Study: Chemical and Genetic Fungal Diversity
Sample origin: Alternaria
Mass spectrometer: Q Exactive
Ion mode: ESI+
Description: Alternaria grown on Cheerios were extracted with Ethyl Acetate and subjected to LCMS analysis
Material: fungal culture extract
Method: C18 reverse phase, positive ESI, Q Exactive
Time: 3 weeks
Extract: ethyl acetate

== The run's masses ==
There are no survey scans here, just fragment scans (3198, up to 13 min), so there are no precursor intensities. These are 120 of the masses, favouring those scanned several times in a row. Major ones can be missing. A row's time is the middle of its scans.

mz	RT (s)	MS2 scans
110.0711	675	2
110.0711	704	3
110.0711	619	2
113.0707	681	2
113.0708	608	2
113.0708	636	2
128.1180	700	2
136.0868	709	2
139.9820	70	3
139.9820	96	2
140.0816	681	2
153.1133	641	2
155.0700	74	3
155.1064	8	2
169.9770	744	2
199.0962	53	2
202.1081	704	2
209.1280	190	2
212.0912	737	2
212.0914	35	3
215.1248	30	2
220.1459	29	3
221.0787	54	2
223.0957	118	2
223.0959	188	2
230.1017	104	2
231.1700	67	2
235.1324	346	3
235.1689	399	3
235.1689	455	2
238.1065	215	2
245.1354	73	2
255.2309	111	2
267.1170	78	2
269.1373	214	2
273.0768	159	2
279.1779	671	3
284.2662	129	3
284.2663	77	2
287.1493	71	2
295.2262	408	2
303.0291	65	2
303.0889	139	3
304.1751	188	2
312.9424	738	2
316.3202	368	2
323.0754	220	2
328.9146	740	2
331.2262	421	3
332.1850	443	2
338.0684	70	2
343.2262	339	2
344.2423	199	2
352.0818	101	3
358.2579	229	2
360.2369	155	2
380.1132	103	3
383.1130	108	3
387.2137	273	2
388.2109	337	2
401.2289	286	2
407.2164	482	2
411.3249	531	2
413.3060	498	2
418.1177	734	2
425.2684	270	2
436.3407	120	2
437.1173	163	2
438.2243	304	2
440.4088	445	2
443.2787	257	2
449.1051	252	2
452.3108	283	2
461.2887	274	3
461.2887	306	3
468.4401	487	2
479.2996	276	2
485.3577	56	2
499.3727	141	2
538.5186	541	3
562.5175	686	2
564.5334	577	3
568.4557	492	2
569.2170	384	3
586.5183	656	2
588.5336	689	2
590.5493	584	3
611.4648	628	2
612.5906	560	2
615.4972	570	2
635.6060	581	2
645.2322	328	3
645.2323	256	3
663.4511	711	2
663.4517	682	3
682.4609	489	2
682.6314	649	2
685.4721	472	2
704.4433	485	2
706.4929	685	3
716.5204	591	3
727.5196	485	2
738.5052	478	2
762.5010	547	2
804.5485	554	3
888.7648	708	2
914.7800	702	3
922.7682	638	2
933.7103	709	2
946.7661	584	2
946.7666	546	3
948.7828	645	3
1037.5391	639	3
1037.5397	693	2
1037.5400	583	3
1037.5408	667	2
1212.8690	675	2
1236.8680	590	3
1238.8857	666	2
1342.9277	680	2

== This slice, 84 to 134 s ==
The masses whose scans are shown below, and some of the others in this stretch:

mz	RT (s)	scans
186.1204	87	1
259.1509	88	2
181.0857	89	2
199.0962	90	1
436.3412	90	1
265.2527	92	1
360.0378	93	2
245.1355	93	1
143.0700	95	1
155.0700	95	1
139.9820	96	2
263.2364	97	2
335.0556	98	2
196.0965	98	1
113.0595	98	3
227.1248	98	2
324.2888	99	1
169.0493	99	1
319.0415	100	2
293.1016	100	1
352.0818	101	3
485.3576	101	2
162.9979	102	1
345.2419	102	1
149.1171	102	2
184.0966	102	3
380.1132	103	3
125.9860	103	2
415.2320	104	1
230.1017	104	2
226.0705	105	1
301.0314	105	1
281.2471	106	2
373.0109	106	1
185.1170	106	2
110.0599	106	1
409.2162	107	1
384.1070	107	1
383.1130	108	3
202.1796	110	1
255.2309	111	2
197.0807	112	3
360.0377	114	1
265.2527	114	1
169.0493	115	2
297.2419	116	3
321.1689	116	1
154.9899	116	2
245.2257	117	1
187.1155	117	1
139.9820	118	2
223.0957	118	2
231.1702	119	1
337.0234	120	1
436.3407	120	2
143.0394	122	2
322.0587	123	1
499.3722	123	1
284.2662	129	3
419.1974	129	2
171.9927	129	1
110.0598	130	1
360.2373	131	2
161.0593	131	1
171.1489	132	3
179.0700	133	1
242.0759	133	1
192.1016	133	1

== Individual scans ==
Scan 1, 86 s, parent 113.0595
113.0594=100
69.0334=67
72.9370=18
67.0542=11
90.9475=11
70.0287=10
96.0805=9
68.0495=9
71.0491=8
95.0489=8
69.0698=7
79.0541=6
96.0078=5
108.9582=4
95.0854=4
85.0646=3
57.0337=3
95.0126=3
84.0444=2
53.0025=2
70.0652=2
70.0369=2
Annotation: The ion is C6H9O2+.
Peaks:
  113.0594 C6H9O2+ (precursor)
  95.0489 C6H7O+ (loss of H2O)
  85.0646 C5H9O+ (loss of CO)
  71.0491 C4H7O+ (loss of C2H2O)
  69.0698 C5H9+ (loss of CO2)
  69.0334 C4H5O+ (loss of C2H4O)
  67.0542 C5H7+ (loss of CH2O2)
  57.0337 C3H5O+ (loss of C3H4O)
Structure candidates for C6H10O3 [M+H-H2O]+, most likely first:
  (Hydroxyethyl)methacrylate, C=C(C)C(=O)OCCO 0.14
  not listed 0.86

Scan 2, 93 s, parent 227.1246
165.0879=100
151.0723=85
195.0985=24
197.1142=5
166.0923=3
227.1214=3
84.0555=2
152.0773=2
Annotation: Ion formula probably C8H15N6O2+. This ion alone may not settle the call.
Peaks:
  197.1142 C7H13N6O+ (loss of CH2O)
  195.0985 C7H11N6O+ (loss of CH4O)
  165.0879 C6H9N6+ (loss of C2H6O2)

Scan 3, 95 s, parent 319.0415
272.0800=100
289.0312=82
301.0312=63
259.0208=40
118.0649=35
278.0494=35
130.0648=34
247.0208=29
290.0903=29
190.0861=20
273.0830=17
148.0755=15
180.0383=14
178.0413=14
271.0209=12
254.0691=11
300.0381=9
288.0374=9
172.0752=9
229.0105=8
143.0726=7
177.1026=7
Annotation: Ion formula probably C13H12NaO8+. This scan alone may not settle the call. Much of the strong signal is not assigned to this ion.

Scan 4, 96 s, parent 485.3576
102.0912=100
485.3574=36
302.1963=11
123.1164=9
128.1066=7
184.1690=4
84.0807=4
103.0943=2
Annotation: [M+H]+ of C26H48N2O6, probably CC1(C)CC(OC(=O)CCC(=O)OC2CC(C)(C)N(CCO)C(C)(C)C2)CC(C)(C)N1CCO.
Peaks:
  485.3574 C26H49N2O6+ (precursor)
  302.1963 C15H28NO5+ (*OC(=O)CCC(=O)OC1CC(C)(C)N(CCO)C(C)(C)C1)
  184.1690 C11H22NO+ (*C1CC(C)(C)N(CCO)C(C)(C)C1)
  128.1066 C7H14NO+
  123.1164 C9H15+
  102.0912 C5H12NO+
Structure candidates for C26H48N2O6 [M+H]+, most likely first:
  CC1(C)CC(OC(=O)CCC(=O)OC2CC(C)(C)N(CCO)C(C)(C)C2)CC(C)(C)N1CCO 0.72
  CCON1C(C)(C)CC(OC(=O)CCC(=O)OC2CC(C)(C)N(OCC)C(C)(C)C2)CC1(C)C 0.04
  not listed 0.24

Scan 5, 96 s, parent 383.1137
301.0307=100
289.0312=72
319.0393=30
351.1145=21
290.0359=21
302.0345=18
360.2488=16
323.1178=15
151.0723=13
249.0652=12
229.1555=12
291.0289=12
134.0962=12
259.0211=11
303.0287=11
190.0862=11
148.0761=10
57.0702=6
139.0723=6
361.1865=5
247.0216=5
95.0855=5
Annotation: By mass alone: 134.0962 C9H12N+, 95.0855 C7H11+, 57.0702 C4H9+.

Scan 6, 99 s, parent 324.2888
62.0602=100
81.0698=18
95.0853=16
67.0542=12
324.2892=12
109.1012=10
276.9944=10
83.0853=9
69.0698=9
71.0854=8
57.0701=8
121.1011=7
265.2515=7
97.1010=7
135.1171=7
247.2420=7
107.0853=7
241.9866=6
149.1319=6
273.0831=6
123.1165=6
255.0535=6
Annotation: Level 3: NAE 18:2 | C20H37NO2 | [M+H]+.
Peaks:
  324.2892 C20H38NO2+ (precursor)
  265.2515 C18H33O+ (loss of C2H5NO)
  247.2420 C18H31+ (loss of C2H7NO2)
  149.1319 C11H17+
  135.1171 C10H15+
  123.1165 C9H15+
  109.1012 C8H13+
  107.0853 C8H11+
  97.1010 C7H13+
  95.0853 C7H11+
  83.0853 C6H11+
  81.0698 C6H9+
  71.0854 C5H11+
  69.0698 C5H9+
  67.0542 C5H7+
  62.0602 C2H8NO+
  57.0701 C4H9+

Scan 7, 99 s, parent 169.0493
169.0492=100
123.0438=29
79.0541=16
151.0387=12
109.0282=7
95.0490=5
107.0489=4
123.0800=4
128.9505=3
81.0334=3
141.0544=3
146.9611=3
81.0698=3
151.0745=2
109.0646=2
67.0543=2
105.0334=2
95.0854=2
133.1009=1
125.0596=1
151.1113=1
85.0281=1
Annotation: The ion is C8H9O4+.
Peaks:
  169.0492 C8H9O4+ (precursor)
  151.0387 C8H7O3+ (loss of H2O)
  141.0544 C7H9O3+ (loss of CO)
  125.0596 C7H9O2+ (loss of CO2)
  123.0438 C7H7O2+ (loss of CH2O2)
  109.0282 C6H5O2+ (loss of C2H4O2)
  107.0489 C7H7O+ (loss of CH2O3)
  105.0334 C7H5O+ (loss of CH2O2 + H2O)
  95.0490 C6H7O+ (loss of C2H2O3)
  85.0281 C4H5O2+ (loss of C4H4O2)
  81.0698 C6H9+ (loss of C2O4)
  81.0334 C5H5O+ (loss of C3H4O3)
  79.0541 C6H7+ (loss of C2H2O4)
  67.0543 C5H7+

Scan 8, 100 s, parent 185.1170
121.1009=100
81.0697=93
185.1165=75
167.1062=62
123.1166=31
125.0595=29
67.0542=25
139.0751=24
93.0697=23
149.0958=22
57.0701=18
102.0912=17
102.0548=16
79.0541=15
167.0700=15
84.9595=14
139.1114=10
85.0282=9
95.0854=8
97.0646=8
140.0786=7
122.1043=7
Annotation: C10H17O3+; most likely C10H16O3 as [M+H]+. No structure assigned.
Peaks:
  185.1165 C10H17O3+ (precursor)
  167.1062 C10H15O2+ (loss of H2O)
  149.0958 C10H13O+ (loss of 2 H2O)
  139.1114 C9H15O+ (loss of CH2O2)
  139.0751 C8H11O2+ (loss of C2H6O)
  125.0595 C7H9O2+ (loss of C3H8O)
  123.1166 C9H15+ (loss of CH2O3)
  97.0646 C6H9O+ (loss of C4H8O2)
  95.0854 C7H11+ (loss of C3H6O3)
  93.0697 C7H9+ (loss of C3H8O3)
  85.0282 C4H5O2+
  81.0697 C6H9+
  79.0541 C6H7+
  67.0542 C5H7+
  57.0701 C4H9+

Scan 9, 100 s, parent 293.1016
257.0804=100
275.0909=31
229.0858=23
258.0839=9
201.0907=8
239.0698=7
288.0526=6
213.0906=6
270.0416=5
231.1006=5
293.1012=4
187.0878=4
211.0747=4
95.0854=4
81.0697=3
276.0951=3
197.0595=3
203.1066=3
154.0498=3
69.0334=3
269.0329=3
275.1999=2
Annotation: Tentative: Altenuene (C15H16O6, [M+H]+), COc1cc(O)c2c(c1)C1=CC(O)C(O)CC1(C)OC2=O, or a close isomer. Compound class: Benzopyrans.
Peaks:
  293.1012 C15H17O6+ (precursor)
  275.0909 C15H15O5+ (loss of H2O)
  257.0804 C15H13O4+ (loss of 2 H2O)
  239.0698 C15H11O3+ (loss of 3 H2O)
  231.1006 C14H15O3+ (loss of CH2O3)
  229.0858 C14H13O3+ (loss of CH2O2 + H2O)
  213.0906 C14H13O2+ (loss of CH4O4)
  211.0747 C14H11O2+
  203.1066 C13H15O2+ (loss of C2H2O4)
  201.0907 C13H13O2+ (loss of C2H4O4)
  197.0595 C13H9O2+
  69.0334 C4H5O+

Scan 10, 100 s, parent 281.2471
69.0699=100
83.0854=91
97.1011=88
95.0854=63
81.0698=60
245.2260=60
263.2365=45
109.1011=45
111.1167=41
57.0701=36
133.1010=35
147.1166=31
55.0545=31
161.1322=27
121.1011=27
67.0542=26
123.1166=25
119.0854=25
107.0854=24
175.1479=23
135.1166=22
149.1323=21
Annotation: The ion is C18H33O2+. Likely class: Fatty Acyls.
Peaks:
  263.2365 C18H31O+ (loss of H2O)
  245.2260 C18H29+ (loss of 2 H2O)
  149.1323 C11H17+
  147.1166 C11H15+
  135.1166 C10H15+
  133.1010 C10H13+
  123.1166 C9H15+
  119.0854 C9H11+
  111.1167 C8H15+
  109.1011 C8H13+
  107.0854 C8H11+
  97.1011 C7H13+
  95.0854 C7H11+
  83.0854 C6H11+
  81.0698 C6H9+
  69.0699 C5H9+
  67.0542 C5H7+
  57.0701 C4H9+
  55.0545 C4H7+

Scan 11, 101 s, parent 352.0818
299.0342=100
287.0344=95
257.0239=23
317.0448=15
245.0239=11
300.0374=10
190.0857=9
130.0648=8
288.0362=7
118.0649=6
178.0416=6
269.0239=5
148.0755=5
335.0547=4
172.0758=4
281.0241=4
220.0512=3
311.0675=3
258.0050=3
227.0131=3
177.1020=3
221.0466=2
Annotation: Tentatively CC(=O)Nc1ccc(C(O)C(CO)NC(=O)C(Cl)Cl)cc1 (C13H16Cl2N2O4, [M+NH4]+). Likely class: Benzene and substituted derivatives.
Peaks:
  317.0448 C13H15Cl2N2O3+ (loss of H2O + NH3)
  299.0342 C13H13Cl2N2O2+ (loss of 2 H2O + NH3)
  287.0344 C12H13Cl2N2O2+
  269.0239 C12H11Cl2N2O+
  257.0239 C11H11Cl2N2O+
  245.0239 C10H11Cl2N2O+
  190.0857 C11H12NO2+
  178.0416 C10H9ClN+
  148.0755 C9H10NO+
  130.0648 C9H8N+
  118.0649 C8H8N+
Structure candidates for C13H16Cl2N2O4 [M+NH4]+, most likely first:
  CC(=O)Nc1ccc(C(O)C(CO)NC(=O)C(Cl)Cl)cc1 0.67
  CC(=O)Nc1cccc(C(O)C(CO)NC(=O)C(Cl)Cl)c1 (in silico) 0.03
  not listed 0.30

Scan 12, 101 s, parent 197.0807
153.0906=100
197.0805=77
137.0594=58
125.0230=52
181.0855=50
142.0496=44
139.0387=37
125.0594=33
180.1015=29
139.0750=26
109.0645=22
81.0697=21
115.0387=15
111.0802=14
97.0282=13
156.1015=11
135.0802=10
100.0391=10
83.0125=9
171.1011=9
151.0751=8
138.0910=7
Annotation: The ion is C10H13O4+.
Peaks:
  197.0805 C10H13O4+ (precursor)
  153.0906 C9H13O2+ (loss of CO2)
  151.0751 C9H11O2+ (loss of CH2O2)
  139.0750 C8H11O2+ (loss of C2H2O2)
  139.0387 C7H7O3+ (loss of C3H6O)
  137.0594 C8H9O2+ (loss of C2H4O2)
  135.0802 C9H11O+ (loss of CH2O3)
  125.0594 C7H9O2+ (loss of C3H4O2)
  125.0230 C6H5O3+ (loss of C4H8O)
  115.0387 C5H7O3+ (loss of C5H6O)
  111.0802 C7H11O+ (loss of C3H2O3)
  109.0645 C7H9O+ (loss of C3H4O3)
  97.0282 C5H5O2+
  83.0125 C4H3O2+
  81.0697 C6H9+

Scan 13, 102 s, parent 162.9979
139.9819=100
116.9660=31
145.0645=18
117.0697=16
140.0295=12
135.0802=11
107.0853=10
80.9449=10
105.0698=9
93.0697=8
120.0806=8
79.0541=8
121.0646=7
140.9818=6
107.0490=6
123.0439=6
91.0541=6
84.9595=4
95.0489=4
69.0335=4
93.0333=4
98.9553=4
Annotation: Likely inorganic or metal-containing ion. This scan alone may not settle the call.

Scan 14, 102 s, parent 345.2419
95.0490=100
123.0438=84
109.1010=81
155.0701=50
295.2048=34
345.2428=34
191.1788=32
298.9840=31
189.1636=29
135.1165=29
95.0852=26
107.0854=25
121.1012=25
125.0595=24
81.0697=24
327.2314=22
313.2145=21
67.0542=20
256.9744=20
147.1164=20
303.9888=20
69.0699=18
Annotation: The ion is C22H33O3+. Likely class: Prenol lipids.
Peaks:
  345.2428 C22H33O3+ (precursor)
  327.2314 C22H31O2+ (loss of H2O)
  295.2048 C21H27O+
  191.1788 C14H23+
  189.1636 C14H21+
  155.0701 C8H11O3+
  147.1164 C11H15+
  135.1165 C10H15+
  125.0595 C7H9O2+
  123.0438 C7H7O2+
  109.1010 C8H13+
  107.0854 C8H11+
  95.0852 C7H11+
  95.0490 C6H7O+
  81.0697 C6H9+
  69.0699 C5H9+
  67.0542 C5H7+

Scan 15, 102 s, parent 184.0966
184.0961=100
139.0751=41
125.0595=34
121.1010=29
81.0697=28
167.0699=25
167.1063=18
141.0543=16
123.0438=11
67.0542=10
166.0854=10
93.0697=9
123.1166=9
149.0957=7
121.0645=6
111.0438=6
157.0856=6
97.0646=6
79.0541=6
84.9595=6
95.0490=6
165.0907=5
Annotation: The ion is C9H14NO3+.
Peaks:
  184.0961 C9H14NO3+ (precursor)
  167.0699 C9H11O3+ (loss of NH3)
  166.0854 C9H12NO2+ (loss of H2O)
  157.0856 C8H13O3+ (loss of HCN)
  141.0543 C7H9O3+ (loss of C2H5N)
  139.0751 C8H11O2+ (loss of CH3NO)
  125.0595 C7H9O2+ (loss of C2H5NO)
  123.0438 C7H7O2+ (loss of C2H7NO)
  121.0645 C8H9O+ (loss of CH5NO2)
  111.0438 C6H7O2+ (loss of C3H7NO)
  97.0646 C6H9O+ (loss of C3H5NO2)
  95.0490 C6H7O+ (loss of C3H7NO2)
  93.0697 C7H9+ (loss of C2H5NO3)
  81.0697 C6H9+
  79.0541 C6H7+
  67.0542 C5H7+

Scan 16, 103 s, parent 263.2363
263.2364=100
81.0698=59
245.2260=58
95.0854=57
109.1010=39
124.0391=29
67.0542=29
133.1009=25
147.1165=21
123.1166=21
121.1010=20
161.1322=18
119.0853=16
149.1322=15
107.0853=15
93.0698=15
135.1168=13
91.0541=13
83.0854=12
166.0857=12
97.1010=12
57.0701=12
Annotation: The ion is C18H31O+. Likely class: Fatty Acyls.
Peaks:
  263.2364 C18H31O+ (precursor)
  245.2260 C18H29+ (loss of H2O)
  161.1322 C12H17+
  149.1322 C11H17+
  147.1165 C11H15+
  135.1168 C10H15+
  133.1009 C10H13+
  123.1166 C9H15+
  119.0853 C9H11+
  109.1010 C8H13+
  107.0853 C8H11+
  97.1010 C7H13+
  95.0854 C7H11+
  93.0698 C7H9+
  91.0541 C7H7+
  83.0854 C6H11+
  81.0698 C6H9+
  67.0542 C5H7+
  57.0701 C4H9+

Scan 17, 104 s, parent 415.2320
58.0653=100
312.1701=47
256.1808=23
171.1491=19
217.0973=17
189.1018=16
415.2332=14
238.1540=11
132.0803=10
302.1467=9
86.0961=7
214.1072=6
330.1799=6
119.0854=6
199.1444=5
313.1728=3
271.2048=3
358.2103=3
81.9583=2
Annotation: [M+H]+, C22H30N4O4, CC(C)CC1NC(=O)C(C)N(C)C(=O)CNC(=O)C(=Cc2ccccc2)N(C)C1=O, Tentoxin [level 2] No standard was run, so an isomer is possible.
Peaks:
  415.2332 C22H31N4O4+ (precursor)
  330.1799 C18H24N3O3+ (loss of C4H7NO)
  312.1701 C18H22N3O2+
  256.1808 C16H22N3+
  238.1540 C12H20N3O2+
  217.0973 C12H13N2O2+
  199.1444 C10H19N2O2+
  189.1018 C11H13N2O+
  171.1491 C9H19N2O+
  132.0803 C9H10N+
  86.0961 C5H12N+
  58.0653 C3H8N+

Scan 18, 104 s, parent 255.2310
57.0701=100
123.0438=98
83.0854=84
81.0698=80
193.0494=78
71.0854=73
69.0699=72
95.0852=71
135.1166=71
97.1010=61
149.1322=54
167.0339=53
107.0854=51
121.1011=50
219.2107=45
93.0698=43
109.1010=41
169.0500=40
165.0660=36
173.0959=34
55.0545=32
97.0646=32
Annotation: The ion is C16H31O2+.
Peaks:
  219.2107 C16H27+ (loss of 2 H2O)
  135.1166 C10H15+
  109.1010 C8H13+
  107.0854 C8H11+
  97.1010 C7H13+
  97.0646 C6H9O+
  95.0852 C7H11+
  93.0698 C7H9+
  83.0854 C6H11+
  81.0698 C6H9+
  71.0854 C5H11+
  69.0699 C5H9+
  57.0701 C4H9+
  55.0545 C4H7+

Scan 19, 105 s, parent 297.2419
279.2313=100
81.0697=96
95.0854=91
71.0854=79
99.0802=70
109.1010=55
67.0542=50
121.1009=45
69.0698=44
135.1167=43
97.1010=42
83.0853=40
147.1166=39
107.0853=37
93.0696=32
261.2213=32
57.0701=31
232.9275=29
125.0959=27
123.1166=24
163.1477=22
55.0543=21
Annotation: The ion is C18H33O3+.
Peaks:
  279.2313 C18H31O2+ (loss of H2O)
  261.2213 C18H29O+ (loss of 2 H2O)
  163.1477 C12H19+
  147.1166 C11H15+
  135.1167 C10H15+
  125.0959 C8H13O+
  123.1166 C9H15+
  109.1010 C8H13+
  107.0853 C8H11+
  99.0802 C6H11O+
  97.1010 C7H13+
  95.0854 C7H11+
  93.0696 C7H9+
  83.0853 C6H11+
  81.0697 C6H9+
  71.0854 C5H11+
  69.0698 C5H9+
  67.0542 C5H7+
  57.0701 C4H9+
  55.0543 C4H7+

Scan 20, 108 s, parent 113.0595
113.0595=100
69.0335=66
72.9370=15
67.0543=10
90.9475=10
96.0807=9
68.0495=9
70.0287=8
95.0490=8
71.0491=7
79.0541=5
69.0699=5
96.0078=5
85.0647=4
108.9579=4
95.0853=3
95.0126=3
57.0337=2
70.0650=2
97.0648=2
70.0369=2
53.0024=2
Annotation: The ion is C6H9O2+.
Peaks:
  113.0595 C6H9O2+ (precursor)
  95.0490 C6H7O+ (loss of H2O)
  85.0647 C5H9O+ (loss of CO)
  71.0491 C4H7O+ (loss of C2H2O)
  69.0699 C5H9+ (loss of CO2)
  69.0335 C4H5O+ (loss of C2H4O)
  67.0543 C5H7+ (loss of CH2O2)
Structure candidates for C6H10O3 [M+H-H2O]+, most likely first:
  (Hydroxyethyl)methacrylate, C=C(C)C(=O)OCCO 0.14
  not listed 0.86

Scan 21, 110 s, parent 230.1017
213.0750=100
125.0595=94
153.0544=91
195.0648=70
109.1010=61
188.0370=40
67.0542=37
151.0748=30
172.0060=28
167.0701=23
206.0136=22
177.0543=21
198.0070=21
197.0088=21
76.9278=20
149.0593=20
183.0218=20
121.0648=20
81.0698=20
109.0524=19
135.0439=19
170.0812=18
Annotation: C10H16NO5+; most likely C10H12O5 as [M+NH4]+. No structure assigned.
Peaks:
  213.0750 C10H13O5+ (loss of NH3)
  195.0648 C10H11O4+ (loss of H2O + NH3)
  177.0543 C10H9O3+ (loss of 2 H2O + NH3)
  170.0812 C8H12NO3+ (loss of C2H4O2)
  167.0701 C9H11O3+ (loss of CH5NO2)
  153.0544 C8H9O3+ (loss of C2H7NO2)
  151.0748 C9H11O2+ (loss of CH5NO3)
  149.0593 C9H9O2+
  135.0439 C8H7O2+
  125.0595 C7H9O2+
  121.0648 C8H9O+
  109.1010 C8H13+
  81.0698 C6H9+
  67.0542 C5H7+

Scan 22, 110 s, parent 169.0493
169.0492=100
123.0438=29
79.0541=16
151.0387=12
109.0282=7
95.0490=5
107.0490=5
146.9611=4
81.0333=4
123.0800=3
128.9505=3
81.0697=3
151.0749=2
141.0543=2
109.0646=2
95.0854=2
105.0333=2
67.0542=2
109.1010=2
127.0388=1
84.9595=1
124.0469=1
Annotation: The ion is C8H9O4+.
Peaks:
  169.0492 C8H9O4+ (precursor)
  151.0387 C8H7O3+ (loss of H2O)
  141.0543 C7H9O3+ (loss of CO)
  127.0388 C6H7O3+ (loss of C2H2O)
  123.0438 C7H7O2+ (loss of CH2O2)
  109.0282 C6H5O2+ (loss of C2H4O2)
  107.0490 C7H7O+ (loss of CH2O3)
  105.0333 C7H5O+ (loss of CH2O2 + H2O)
  95.0490 C6H7O+ (loss of C2H2O3)
  81.0697 C6H9+ (loss of C2O4)
  81.0333 C5H5O+ (loss of C3H4O3)
  79.0541 C6H7+ (loss of C2H2O4)
  67.0542 C5H7+

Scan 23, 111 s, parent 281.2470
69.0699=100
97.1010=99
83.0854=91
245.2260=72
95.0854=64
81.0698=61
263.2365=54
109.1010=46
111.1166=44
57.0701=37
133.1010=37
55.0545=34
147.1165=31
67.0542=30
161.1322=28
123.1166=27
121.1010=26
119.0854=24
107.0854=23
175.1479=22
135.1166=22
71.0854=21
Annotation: The ion is C18H33O2+. Likely class: Fatty Acyls.
Peaks:
  263.2365 C18H31O+ (loss of H2O)
  245.2260 C18H29+ (loss of 2 H2O)
  147.1165 C11H15+
  135.1166 C10H15+
  133.1010 C10H13+
  123.1166 C9H15+
  119.0854 C9H11+
  111.1166 C8H15+
  109.1010 C8H13+
  107.0854 C8H11+
  97.1010 C7H13+
  95.0854 C7H11+
  83.0854 C6H11+
  81.0698 C6H9+
  71.0854 C5H11+
  69.0699 C5H9+
  67.0542 C5H7+
  57.0701 C4H9+
  55.0545 C4H7+

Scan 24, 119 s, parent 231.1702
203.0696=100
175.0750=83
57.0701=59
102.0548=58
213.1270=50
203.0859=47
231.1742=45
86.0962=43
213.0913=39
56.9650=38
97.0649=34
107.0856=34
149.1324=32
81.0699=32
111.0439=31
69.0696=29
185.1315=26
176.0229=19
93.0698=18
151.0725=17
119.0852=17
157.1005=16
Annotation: Ion formula probably C11H23N2O3+. This scan alone may not settle the call.

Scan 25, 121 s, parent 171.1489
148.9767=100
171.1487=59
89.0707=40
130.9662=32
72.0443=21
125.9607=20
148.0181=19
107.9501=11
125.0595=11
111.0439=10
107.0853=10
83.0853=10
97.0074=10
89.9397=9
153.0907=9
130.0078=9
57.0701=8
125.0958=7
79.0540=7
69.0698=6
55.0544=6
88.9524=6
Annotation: Ion formula probably C9H19N2O+. Much of the strong signal is not assigned to this ion.

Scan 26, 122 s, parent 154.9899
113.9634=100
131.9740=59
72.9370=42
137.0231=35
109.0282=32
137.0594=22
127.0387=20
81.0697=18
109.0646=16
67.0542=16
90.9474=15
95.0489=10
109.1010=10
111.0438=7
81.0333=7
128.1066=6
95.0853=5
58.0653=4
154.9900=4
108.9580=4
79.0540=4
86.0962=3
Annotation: Likely iron adduct ion: FeC4H7N2O+.

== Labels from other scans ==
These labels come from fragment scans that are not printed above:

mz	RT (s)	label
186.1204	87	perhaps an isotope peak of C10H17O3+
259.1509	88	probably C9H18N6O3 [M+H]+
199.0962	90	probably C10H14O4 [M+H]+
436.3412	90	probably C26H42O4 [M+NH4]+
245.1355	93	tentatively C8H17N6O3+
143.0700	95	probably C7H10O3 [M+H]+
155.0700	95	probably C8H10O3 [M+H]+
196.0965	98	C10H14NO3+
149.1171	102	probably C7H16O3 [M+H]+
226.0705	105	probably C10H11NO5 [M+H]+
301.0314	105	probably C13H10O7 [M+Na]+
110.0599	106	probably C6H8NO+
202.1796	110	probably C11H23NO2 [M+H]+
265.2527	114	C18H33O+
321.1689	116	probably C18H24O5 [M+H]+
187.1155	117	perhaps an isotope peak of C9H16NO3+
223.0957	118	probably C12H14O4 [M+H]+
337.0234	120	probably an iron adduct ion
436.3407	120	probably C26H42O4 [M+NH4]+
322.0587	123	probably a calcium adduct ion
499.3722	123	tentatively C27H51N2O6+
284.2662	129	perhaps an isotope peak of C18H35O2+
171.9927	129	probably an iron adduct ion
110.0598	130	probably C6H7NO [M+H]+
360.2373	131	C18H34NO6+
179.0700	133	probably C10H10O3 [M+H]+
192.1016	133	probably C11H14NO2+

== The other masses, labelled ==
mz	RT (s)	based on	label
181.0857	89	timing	probably [M+H-H2O]+ of the molecule that gives 199.0962 (C10H14O4)
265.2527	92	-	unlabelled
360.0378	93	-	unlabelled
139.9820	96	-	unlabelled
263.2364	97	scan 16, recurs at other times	C18H31O+ (perhaps background, or a peak's tail)
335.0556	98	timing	probably [M+H]+ of the molecule that gives 352.0818 (tentatively CC(=O)Nc1ccc(C(O)C(CO)NC(=O)C(Cl)Cl)cc1)
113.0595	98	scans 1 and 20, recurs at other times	C6H9O2+ (perhaps background, or a peak's tail)
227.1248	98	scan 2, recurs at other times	tentatively C8H15N6O2+ (perhaps background, or a peak's tail)
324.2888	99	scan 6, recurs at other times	NAE 18:2, C20H37NO2 [M+H]+ (perhaps background, or a peak's tail)
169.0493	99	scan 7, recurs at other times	C8H9O4+ (perhaps background, or a peak's tail)
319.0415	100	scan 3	tentatively C13H12NaO8+ (the spectrum may be mixed)
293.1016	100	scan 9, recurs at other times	tentatively Altenuene or an isomer, C15H16O6 [M+H]+ (perhaps background, or a peak's tail)
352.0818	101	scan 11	tentatively CC(=O)Nc1ccc(C(O)C(CO)NC(=O)C(Cl)Cl)cc1, C13H16Cl2N2O4 [M+NH4]+
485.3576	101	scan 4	likely CC1(C)CC(OC(=O)CCC(=O)OC2CC(C)(C)N(CCO)C(C)(C)C2)CC(C)(C)N1CCO, C26H48N2O6 [M+H]+, usually a lab contaminant
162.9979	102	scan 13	probably an inorganic or metal-containing ion
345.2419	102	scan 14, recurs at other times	C22H33O3+ (perhaps background, or a peak's tail)
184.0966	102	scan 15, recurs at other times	C9H14NO3+ (perhaps background, or a peak's tail)
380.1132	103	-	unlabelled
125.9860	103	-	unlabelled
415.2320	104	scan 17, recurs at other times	putatively Tentoxin or an isomer, C22H30N4O4 [M+H]+ (perhaps background, or a peak's tail)
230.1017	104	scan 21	probably C10H12O5 [M+NH4]+
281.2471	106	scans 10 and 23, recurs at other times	C18H33O2+ (perhaps background, or a peak's tail)
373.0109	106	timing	probably [M+K]+ of the molecule that gives 352.0818 (tentatively CC(=O)Nc1ccc(C(O)C(CO)NC(=O)C(Cl)Cl)cc1)
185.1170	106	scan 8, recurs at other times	probably C10H16O3 [M+H]+ (perhaps background, or a peak's tail)
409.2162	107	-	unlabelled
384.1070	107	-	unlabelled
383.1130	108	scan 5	unlabelled
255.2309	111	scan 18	C16H31O2+
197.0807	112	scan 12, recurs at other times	C10H13O4+ (perhaps background, or a peak's tail)
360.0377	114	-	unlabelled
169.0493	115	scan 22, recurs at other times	C8H9O4+ (perhaps background, or a peak's tail)
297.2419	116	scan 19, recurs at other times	C18H33O3+ (perhaps background, or a peak's tail)
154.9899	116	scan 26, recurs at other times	probably an iron adduct ion (perhaps background, or a peak's tail)
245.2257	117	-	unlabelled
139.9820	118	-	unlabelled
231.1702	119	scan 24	tentatively C11H23N2O3+
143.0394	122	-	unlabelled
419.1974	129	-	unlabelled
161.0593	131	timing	probably [M+H-H2O]+ of the molecule that gives 179.0700 (C10H10O3)
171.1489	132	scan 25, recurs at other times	tentatively C9H19N2O+ (the spectrum may be mixed) (perhaps background, or a peak's tail)
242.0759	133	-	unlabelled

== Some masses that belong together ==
- At 90 s, 2 masses probably come from one molecule, C10H14O4: 199.0962 [M+H]+ and 181.0857 [M+H-H2O]+.
- At 101 s, 3 masses probably come from one molecule, tentatively CC(=O)Nc1ccc(C(O)C(CO)NC(=O)C(Cl)Cl)cc1 (C13H16Cl2N2O4): 352.0818 [M+NH4]+, 335.0556 [M+H]+ and 373.0109 [M+K]+.
- At 133 s, 2 masses probably come from one molecule, C10H10O3: 179.0700 [M+H]+ and 161.0593 [M+H-H2O]+.